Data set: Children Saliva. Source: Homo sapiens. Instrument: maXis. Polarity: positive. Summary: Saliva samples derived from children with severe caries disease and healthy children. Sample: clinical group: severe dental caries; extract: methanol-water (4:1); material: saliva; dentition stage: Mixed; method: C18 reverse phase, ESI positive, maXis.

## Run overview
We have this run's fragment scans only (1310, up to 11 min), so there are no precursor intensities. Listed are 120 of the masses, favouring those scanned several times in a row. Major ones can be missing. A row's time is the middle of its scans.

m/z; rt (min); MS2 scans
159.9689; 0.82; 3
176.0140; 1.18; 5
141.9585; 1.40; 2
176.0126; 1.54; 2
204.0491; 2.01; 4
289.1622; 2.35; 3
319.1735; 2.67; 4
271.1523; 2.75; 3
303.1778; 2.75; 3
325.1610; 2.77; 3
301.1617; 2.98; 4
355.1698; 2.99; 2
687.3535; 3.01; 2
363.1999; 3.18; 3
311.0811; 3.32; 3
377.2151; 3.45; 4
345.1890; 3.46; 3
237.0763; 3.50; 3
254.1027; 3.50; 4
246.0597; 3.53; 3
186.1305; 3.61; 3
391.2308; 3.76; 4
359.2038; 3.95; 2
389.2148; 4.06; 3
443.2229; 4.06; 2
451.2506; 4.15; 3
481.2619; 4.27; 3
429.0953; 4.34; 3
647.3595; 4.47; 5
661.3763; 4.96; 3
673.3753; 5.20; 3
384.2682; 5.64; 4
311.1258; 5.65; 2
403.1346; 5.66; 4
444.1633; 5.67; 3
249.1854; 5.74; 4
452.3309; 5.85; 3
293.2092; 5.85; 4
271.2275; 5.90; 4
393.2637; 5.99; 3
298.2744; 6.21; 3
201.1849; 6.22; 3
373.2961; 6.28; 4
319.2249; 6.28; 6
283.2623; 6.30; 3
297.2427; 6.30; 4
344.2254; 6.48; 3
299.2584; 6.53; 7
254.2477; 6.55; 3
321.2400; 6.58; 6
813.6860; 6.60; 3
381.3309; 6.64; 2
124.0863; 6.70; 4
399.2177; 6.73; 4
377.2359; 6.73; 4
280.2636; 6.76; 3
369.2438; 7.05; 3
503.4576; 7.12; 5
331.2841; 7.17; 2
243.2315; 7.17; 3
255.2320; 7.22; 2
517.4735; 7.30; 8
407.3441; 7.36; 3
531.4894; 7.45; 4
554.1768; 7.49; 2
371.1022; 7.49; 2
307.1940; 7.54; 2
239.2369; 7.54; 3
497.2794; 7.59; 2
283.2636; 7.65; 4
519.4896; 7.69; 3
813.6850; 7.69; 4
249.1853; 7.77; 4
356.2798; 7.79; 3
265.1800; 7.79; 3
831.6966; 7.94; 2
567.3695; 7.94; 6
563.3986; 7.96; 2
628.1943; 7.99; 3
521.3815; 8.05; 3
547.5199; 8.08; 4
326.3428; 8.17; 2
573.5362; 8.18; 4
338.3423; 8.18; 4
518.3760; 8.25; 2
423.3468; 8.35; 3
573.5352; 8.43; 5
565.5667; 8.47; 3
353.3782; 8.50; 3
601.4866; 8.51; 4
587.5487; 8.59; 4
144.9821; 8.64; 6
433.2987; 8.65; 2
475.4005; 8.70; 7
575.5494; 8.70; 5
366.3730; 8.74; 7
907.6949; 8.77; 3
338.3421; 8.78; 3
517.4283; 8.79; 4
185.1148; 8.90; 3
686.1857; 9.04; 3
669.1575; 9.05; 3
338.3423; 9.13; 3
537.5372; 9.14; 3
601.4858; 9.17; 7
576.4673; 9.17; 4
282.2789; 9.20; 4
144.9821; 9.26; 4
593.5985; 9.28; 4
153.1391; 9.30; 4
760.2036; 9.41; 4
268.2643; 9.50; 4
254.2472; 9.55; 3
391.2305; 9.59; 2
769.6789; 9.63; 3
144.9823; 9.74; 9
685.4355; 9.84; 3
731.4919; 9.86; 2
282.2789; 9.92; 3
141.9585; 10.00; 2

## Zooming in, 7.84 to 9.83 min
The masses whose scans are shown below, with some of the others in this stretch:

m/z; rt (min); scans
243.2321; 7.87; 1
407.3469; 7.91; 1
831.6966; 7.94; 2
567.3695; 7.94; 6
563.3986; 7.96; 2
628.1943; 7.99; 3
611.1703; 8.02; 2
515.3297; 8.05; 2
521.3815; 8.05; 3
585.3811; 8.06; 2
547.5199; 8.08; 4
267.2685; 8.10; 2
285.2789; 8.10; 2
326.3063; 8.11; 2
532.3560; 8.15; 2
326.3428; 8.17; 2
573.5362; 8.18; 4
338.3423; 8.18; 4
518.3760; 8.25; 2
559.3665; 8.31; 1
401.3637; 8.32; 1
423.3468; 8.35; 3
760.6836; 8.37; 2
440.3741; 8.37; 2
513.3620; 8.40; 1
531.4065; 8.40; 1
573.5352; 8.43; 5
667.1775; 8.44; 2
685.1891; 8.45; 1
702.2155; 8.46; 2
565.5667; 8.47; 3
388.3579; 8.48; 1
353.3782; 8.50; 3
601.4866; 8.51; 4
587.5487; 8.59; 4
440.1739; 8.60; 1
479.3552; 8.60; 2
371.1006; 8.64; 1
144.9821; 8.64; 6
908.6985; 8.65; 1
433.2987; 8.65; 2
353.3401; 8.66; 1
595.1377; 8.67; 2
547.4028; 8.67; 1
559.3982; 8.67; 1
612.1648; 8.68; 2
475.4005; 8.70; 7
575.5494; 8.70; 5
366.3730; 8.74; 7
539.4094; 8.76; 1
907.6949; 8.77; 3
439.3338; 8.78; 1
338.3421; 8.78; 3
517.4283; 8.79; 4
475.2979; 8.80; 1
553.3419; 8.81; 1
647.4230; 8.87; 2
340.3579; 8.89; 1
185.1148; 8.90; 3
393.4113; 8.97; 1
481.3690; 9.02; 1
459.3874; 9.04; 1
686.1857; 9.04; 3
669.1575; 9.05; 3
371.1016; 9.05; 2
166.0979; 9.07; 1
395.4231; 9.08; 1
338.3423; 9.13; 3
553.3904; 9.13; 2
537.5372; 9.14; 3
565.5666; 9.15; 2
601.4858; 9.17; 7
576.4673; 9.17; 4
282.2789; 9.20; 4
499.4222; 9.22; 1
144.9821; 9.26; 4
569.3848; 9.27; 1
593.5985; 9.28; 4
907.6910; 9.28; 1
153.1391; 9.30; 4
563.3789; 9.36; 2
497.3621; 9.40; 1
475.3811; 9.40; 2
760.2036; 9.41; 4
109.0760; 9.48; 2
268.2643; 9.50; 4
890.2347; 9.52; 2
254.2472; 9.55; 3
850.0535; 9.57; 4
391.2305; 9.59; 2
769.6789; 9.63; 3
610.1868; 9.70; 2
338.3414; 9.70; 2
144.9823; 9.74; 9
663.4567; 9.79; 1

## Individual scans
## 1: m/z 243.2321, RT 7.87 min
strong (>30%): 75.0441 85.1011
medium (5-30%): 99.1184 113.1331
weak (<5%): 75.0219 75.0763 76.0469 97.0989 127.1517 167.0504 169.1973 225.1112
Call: Ion formula C15H31O2+; adduct and structure open. Confidence 1.00.
Annotated peaks:
  m/z 113.1331 C8H17+
  m/z 85.1011 C6H13+
  m/z 75.0441 C3H7O2+
Possible structures for C15H30O2 [M+H]+ (probability):
  0.29 Dodecyl propionate, CCCCCCCCCCCCOC(=O)CC
  0.71 none of these

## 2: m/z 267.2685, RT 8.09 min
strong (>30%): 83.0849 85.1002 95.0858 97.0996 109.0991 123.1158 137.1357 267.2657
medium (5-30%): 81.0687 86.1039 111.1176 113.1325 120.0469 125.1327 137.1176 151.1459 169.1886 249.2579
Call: Ion formula C18H35O+; adduct and structure open. Confidence 1.00.
Annotated peaks:
  m/z 267.2657 precursor
  m/z 249.2579 C18H33+
  m/z 125.1327 C9H17+
  m/z 123.1158 C9H15+
  m/z 113.1325 C8H17+
  m/z 111.1176 C8H15+
  m/z 95.0858 C7H11+
  m/z 85.1002 C6H13+
  m/z 83.0849 C6H11+
  m/z 81.0687 C6H9+
Possible structures for C18H36O2 [M+H-H2O]+ (probability):
  0.10 stearic acid, CCCCCCCCCCCCCCCCCC(=O)O
  0.90 none of these

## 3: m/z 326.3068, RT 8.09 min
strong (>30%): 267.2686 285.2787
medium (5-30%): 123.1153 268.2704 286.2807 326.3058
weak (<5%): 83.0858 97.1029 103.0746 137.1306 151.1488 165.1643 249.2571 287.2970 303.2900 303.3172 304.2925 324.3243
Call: Ion formula C20H40NO2+; adduct and structure open. Confidence 0.95.
Annotated peaks:
  m/z 326.3058 precursor
  m/z 285.2787 C18H37O2+
  m/z 267.2686 C18H35O+
  m/z 151.1488 C11H19+

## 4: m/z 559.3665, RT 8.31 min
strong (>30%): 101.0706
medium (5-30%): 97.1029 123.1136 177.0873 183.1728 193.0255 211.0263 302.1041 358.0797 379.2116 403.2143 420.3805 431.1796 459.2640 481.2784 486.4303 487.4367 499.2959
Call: Best ion formula, uncertain: C32H52N2O4P+. Another ion of the same compound would help confirm this. Confidence 0.72.
Annotated peaks:
  m/z 499.2959 C30H44O4P+
  m/z 459.2640 C27H40O4P+
  m/z 403.2143 C22H32N2O3P+
  m/z 379.2116 C20H32N2O3P+
  m/z 211.0263 C8H8N2O3P+
  m/z 101.0706 C4H9N2O+

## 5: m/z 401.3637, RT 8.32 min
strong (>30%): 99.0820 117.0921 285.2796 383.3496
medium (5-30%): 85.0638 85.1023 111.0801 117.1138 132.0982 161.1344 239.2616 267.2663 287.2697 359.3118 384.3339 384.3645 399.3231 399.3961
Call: Best ion formula, uncertain: C24H49O4+. A better scan would help confirm this.

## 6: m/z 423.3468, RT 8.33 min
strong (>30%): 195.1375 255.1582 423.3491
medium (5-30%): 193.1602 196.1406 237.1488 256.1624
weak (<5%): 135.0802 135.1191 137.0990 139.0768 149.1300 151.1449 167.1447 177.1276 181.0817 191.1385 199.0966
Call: Ion C26H47O4+, likely [M+H]+ of C26H46O4; structure open. Confidence 0.85.
Annotated peaks:
  m/z 423.3491 precursor
  m/z 255.1582 C14H23O4+
  m/z 237.1488 C14H21O3+
  m/z 195.1375 C12H19O2+

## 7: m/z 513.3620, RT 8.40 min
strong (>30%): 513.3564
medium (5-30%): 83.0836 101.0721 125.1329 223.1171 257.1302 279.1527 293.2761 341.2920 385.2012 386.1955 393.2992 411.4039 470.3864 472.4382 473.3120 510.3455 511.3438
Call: Best ion formula, uncertain: C32H49O5+. A better scan would help confirm this.

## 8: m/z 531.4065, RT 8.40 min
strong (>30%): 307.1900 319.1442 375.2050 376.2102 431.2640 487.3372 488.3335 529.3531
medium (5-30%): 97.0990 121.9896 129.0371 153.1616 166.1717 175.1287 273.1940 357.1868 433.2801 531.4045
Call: Best ion formula, uncertain: C33H55O5+. Much of the strong signal is not assigned to this ion.

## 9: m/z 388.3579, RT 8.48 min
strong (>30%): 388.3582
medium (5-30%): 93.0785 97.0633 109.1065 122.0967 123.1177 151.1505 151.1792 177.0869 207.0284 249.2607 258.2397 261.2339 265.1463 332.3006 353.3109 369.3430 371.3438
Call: Best ion formula, uncertain: C26H46NO+. A better scan would help confirm this. Much of the strong signal is not assigned to this ion.

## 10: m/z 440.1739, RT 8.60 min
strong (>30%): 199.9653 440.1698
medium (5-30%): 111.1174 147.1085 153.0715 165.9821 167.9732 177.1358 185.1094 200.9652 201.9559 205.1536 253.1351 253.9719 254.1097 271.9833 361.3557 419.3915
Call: By mass alone: 111.1174 C8H15+.

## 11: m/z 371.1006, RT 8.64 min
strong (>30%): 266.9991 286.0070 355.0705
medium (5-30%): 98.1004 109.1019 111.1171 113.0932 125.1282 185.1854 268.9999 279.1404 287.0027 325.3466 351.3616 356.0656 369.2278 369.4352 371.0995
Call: By mass alone: 111.1171 C8H15+, 109.1019 C8H13+.

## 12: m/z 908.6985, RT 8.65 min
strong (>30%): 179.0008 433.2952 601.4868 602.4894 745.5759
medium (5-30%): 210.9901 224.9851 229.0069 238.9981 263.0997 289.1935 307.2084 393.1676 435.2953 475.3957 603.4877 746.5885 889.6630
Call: No annotation.

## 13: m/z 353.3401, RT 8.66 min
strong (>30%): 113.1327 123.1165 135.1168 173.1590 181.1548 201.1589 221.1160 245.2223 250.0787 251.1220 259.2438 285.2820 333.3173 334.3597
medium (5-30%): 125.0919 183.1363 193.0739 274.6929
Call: By mass alone: 135.1168 C10H15+, 123.1165 C9H15+, 113.1327 C8H17+.

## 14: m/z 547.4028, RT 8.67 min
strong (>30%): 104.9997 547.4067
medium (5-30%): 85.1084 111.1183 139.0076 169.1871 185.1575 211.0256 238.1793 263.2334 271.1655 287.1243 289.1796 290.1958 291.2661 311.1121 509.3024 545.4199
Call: Best ion formula, uncertain: C30H59O6S+. A better scan would help confirm this.

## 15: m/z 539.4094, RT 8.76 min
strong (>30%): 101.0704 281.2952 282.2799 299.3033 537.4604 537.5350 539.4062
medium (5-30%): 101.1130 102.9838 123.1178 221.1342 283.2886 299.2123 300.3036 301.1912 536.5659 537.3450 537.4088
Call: Best ion formula, uncertain: C33H56NaO4+. Another ion of the same compound would help confirm this. Much of the strong signal is not assigned to this ion.

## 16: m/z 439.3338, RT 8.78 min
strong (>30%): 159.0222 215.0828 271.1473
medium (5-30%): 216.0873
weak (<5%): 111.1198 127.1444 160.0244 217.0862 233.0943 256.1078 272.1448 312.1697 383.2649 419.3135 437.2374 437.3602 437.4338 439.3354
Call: Ion C26H48O3P+, likely [M+H]+ of C26H47O3P; structure open. Confidence 0.97.
Annotated peaks:
  m/z 439.3354 precursor
  m/z 271.1473 C14H24O3P+
  m/z 215.0828 C10H16O3P+
Possible structures for C26H47O3P [M+H]+ (probability):
  0.46 (2,4-ditert-butylphenyl) dodecyl hydrogen phosphite, CCCCCCCCCCCCOP(O)Oc1ccc(C(C)(C)C)cc1C(C)(C)C
  0.04 [dodecoxy(octoxy)phosphoryl]benzene, CCCCCCCCCCCCOP(=O)(OCCCCCCCC)c1ccccc1
  0.50 none of these

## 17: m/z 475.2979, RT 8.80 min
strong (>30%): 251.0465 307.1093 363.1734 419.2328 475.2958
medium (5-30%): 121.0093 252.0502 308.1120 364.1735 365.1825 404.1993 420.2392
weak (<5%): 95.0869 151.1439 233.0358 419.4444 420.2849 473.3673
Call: Ion C28H44O4P+, likely [M+H]+ of C28H43O4P; structure open. Confidence 0.87.
Annotated peaks:
  m/z 475.2958 precursor
  m/z 419.2328 C24H36O4P+
  m/z 363.1734 C20H28O4P+
  m/z 307.1093 C16H20O4P+
  m/z 251.0465 C12H12O4P+

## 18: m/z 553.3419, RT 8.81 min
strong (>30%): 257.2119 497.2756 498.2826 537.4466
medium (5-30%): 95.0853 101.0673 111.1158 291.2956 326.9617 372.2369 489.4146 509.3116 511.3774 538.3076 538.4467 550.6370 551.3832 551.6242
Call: Precursor loses C4H8 to 497.2756. By mass alone: 111.1158 C8H15+, 95.0853 C7H11+.

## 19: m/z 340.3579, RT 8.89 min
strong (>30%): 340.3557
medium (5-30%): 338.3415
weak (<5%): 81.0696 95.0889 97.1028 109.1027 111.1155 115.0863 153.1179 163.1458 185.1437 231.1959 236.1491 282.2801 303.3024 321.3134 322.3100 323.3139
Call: Ion formula C22H46NO+; adduct and structure open.

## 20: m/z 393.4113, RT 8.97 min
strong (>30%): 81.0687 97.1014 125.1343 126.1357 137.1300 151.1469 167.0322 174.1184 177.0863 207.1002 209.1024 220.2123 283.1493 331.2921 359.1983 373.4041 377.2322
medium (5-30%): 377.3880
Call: Precursor loses HF to 373.4041. By mass alone: 97.1014 C7H13+.

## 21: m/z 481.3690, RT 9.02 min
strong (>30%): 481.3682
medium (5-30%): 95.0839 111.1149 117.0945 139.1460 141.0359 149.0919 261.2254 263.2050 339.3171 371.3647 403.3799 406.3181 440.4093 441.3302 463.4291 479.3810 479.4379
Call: Best ion formula, uncertain: C27H54NaO3S+. Another ion of the same compound would help confirm this.

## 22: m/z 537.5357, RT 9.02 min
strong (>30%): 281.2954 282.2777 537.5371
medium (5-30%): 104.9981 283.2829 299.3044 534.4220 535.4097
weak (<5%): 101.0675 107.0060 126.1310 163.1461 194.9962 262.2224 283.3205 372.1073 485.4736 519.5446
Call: [M+H]+ of C34H68N2O2; a weak lead is N-[2-(hexadecanoylamino)ethyl]hexadecanamide, CCCCCCCCCCCCCCCC(=O)NCCNC(=O)CCCCCCCCCCCCCCC or something close to it. Confidence 0.68.
Annotated peaks:
  m/z 537.5371 precursor
  m/z 299.3044 C18H39N2O+
  m/z 282.2777 C18H36NO+
  m/z 281.2954 C18H37N2+

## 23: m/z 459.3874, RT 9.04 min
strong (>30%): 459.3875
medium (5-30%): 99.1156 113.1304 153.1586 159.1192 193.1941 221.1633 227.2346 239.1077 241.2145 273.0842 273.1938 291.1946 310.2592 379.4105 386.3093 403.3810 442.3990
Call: Best ion formula, uncertain: C27H55O3S+. A better scan would help confirm this.

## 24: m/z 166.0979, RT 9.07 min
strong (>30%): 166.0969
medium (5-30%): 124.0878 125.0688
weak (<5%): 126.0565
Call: Best ion formula, uncertain: C8H12N3O+. Confidence 0.86.
Annotated peaks:
  m/z 166.0969 precursor
  m/z 124.0878 C6H10N3+

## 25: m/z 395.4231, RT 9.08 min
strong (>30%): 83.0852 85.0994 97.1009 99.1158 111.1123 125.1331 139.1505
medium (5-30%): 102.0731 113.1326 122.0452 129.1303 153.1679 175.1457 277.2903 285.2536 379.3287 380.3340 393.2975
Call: Best ion formula, uncertain: C27H55O+. A better scan would help confirm this. Much of the strong signal is not assigned to this ion.

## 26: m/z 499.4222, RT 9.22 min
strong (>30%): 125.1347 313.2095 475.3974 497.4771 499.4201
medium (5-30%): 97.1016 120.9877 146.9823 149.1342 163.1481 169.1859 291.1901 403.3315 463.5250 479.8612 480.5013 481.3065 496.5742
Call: By mass alone: 163.1481 C12H19+, 97.1016 C7H13+.

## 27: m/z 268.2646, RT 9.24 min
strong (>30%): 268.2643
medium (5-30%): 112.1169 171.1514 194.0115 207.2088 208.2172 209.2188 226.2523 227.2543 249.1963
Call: Best ion formula, uncertain: C17H34NO+. A better scan would help confirm this.

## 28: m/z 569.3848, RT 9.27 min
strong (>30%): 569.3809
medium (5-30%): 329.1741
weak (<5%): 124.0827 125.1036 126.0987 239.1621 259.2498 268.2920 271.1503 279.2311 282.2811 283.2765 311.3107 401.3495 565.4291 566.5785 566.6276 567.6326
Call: Best ion formula, uncertain: C30H58NaO6S+. Another ion of the same compound would help confirm this.

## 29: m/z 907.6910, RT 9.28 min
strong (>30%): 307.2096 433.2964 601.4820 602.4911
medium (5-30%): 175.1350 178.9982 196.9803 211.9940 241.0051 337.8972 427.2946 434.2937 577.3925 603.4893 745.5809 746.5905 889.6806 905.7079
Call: Best ion formula, uncertain: C52H96N2O8P+. Confidence 0.54.
Annotated peaks:
  m/z 889.6806 C52H94N2O7P+
  m/z 602.4911 C34H69NO5P+
  m/z 577.3925 C33H56NO5P+•
  m/z 211.9940 C4H7NO7P+

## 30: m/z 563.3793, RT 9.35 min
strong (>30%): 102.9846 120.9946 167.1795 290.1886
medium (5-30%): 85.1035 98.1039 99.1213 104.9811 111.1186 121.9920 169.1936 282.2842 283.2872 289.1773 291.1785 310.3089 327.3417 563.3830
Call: By mass alone: 167.1795 C12H23+.

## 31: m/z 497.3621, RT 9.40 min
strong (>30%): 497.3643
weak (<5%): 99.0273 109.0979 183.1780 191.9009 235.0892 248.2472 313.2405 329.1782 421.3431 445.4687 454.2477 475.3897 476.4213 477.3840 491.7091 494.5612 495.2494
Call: Best ion formula, uncertain: C27H54NaO4S+. Another ion of the same compound would help confirm this.

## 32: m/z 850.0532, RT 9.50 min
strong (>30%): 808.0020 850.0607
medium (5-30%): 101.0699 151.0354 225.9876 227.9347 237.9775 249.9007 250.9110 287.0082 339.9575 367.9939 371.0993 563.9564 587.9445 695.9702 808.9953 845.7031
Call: Precursor loses C3H6 to 808.0020. By mass alone: 101.0699 C4H9N2O+.

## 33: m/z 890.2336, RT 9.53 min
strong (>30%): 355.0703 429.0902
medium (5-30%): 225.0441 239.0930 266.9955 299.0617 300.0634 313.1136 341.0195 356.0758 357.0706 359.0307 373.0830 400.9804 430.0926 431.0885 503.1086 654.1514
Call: Reads as siloxane background ion. Confidence 0.95.

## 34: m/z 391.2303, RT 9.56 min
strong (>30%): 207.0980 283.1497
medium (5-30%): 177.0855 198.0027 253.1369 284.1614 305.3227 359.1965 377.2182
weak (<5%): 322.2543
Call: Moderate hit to Hexa(methoxymethyl)melamine, COCN(COC)c1nc(N(COC)COC)nc(N(COC)COC)n1; C15H30N6O6 as [M+H]+. The formula is firmer than the structure.

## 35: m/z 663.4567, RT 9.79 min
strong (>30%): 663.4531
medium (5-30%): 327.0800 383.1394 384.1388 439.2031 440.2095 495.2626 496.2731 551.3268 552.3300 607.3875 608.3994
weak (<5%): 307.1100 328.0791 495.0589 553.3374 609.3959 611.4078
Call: C42H63O4P, seen as [M+H]+. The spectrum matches Tris(2,4-di-tert-butylphenyl)phosphate, CC(C)(C)c1ccc(OP(=O)(Oc2ccc(C(C)(C)C)cc2C(C)(C)C)Oc2ccc(C(C)(C)C)cc2C(C)(C)C)c(C(C)(C)C)c1 (MSI level 2).
Annotated peaks:
  m/z 663.4531 precursor
  m/z 608.3994 C38H57O4P+•
  m/z 607.3875 C38H56O4P+
  m/z 551.3268 C34H48O4P+
  m/z 496.2731 C30H41O4P+•
  m/z 495.2626 C30H40O4P+
  m/z 440.2095 C26H33O4P+•
  m/z 439.2031 C26H32O4P+
  m/z 383.1394 C22H24O4P+

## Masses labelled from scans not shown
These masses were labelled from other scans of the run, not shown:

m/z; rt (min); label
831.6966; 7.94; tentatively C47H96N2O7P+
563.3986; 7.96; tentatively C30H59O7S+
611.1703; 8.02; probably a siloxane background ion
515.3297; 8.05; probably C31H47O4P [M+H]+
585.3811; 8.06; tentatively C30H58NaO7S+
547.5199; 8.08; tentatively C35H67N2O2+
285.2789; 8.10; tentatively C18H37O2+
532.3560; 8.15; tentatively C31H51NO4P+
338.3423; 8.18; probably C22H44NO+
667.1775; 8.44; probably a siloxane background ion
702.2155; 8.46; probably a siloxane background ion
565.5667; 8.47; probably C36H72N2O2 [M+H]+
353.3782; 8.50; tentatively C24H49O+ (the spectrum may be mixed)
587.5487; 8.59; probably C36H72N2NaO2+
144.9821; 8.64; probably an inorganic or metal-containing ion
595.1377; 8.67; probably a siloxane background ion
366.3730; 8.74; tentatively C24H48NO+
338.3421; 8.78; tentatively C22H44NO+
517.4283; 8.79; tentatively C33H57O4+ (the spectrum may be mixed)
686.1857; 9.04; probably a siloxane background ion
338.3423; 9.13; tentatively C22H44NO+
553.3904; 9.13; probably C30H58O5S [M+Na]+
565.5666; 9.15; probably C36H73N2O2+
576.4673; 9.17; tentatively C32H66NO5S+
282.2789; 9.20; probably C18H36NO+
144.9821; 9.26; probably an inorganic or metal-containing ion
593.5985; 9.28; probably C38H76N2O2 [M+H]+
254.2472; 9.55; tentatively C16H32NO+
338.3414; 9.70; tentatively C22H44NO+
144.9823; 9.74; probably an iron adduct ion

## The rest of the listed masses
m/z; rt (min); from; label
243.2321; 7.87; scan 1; C15H31O2+
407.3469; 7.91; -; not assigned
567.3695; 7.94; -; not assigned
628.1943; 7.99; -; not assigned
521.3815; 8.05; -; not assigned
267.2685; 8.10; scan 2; C18H35O+
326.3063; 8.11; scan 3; C20H40NO2+
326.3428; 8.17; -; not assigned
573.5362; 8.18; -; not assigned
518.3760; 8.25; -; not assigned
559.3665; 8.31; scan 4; tentatively C32H52N2O4P+
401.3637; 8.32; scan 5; tentatively C24H49O4+
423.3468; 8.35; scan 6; probably C26H46O4 [M+H]+
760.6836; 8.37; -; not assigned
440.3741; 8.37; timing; probably [M+NH4]+ of the molecule that gives 423.3468 (C26H46O4)
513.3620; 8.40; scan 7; tentatively C32H49O5+
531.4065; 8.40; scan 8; tentatively C33H55O5+ (the spectrum may be mixed)
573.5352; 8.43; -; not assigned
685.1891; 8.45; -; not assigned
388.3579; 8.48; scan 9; tentatively C26H46NO+ (the spectrum may be mixed)
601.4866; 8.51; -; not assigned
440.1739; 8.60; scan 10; not assigned
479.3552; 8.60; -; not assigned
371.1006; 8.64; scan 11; not assigned
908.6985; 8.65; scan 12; not assigned
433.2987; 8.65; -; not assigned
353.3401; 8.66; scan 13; not assigned
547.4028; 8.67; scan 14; tentatively C30H59O6S+
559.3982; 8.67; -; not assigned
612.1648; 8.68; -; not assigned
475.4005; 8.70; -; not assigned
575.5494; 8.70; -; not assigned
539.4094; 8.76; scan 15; tentatively C33H56NaO4+ (the spectrum may be mixed)
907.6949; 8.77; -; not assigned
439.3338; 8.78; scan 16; probably C26H47O3P [M+H]+
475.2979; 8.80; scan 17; probably C28H43O4P [M+H]+
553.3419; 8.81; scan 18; not assigned
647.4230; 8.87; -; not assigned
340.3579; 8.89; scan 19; probably C22H46NO+
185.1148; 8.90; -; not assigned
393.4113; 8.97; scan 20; not assigned
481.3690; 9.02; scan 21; tentatively C27H54NaO3S+
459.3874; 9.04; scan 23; tentatively C27H55O3S+
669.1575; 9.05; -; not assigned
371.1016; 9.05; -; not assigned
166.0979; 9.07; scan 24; tentatively C8H12N3O+
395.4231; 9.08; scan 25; tentatively C27H55O+ (the spectrum may be mixed)
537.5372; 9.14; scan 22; tentatively N-[2-(hexadecanoylamino)ethyl]hexadecanamide or an isomer, C34H68N2O2 [M+H]+, usually a lab contaminant
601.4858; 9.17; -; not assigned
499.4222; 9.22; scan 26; not assigned
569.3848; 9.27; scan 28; tentatively C30H58NaO6S+
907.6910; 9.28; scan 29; tentatively C52H96N2O8P+
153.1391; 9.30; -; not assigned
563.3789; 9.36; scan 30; not assigned
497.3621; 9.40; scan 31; tentatively C27H54NaO4S+
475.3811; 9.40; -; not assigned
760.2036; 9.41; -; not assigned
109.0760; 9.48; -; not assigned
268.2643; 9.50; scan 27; tentatively C17H34NO+
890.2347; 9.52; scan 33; probably a siloxane background ion
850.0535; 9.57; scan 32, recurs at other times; not assigned (perhaps background, or a peak's tail)
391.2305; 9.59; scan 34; tentatively Hexa(methoxymethyl)melamine or an isomer, C15H30N6O6 [M+H]+, usually a lab contaminant
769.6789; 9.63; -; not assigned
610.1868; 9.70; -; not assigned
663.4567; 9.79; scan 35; putatively Tris(2,4-di-tert-butylphenyl)phosphate, C42H63O4P [M+H]+, usually a lab contaminant

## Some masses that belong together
- At 8.35 min, 2 masses probably come from one molecule, C26H46O4: 423.3468 [M+H]+ and 440.3741 [M+NH4]+.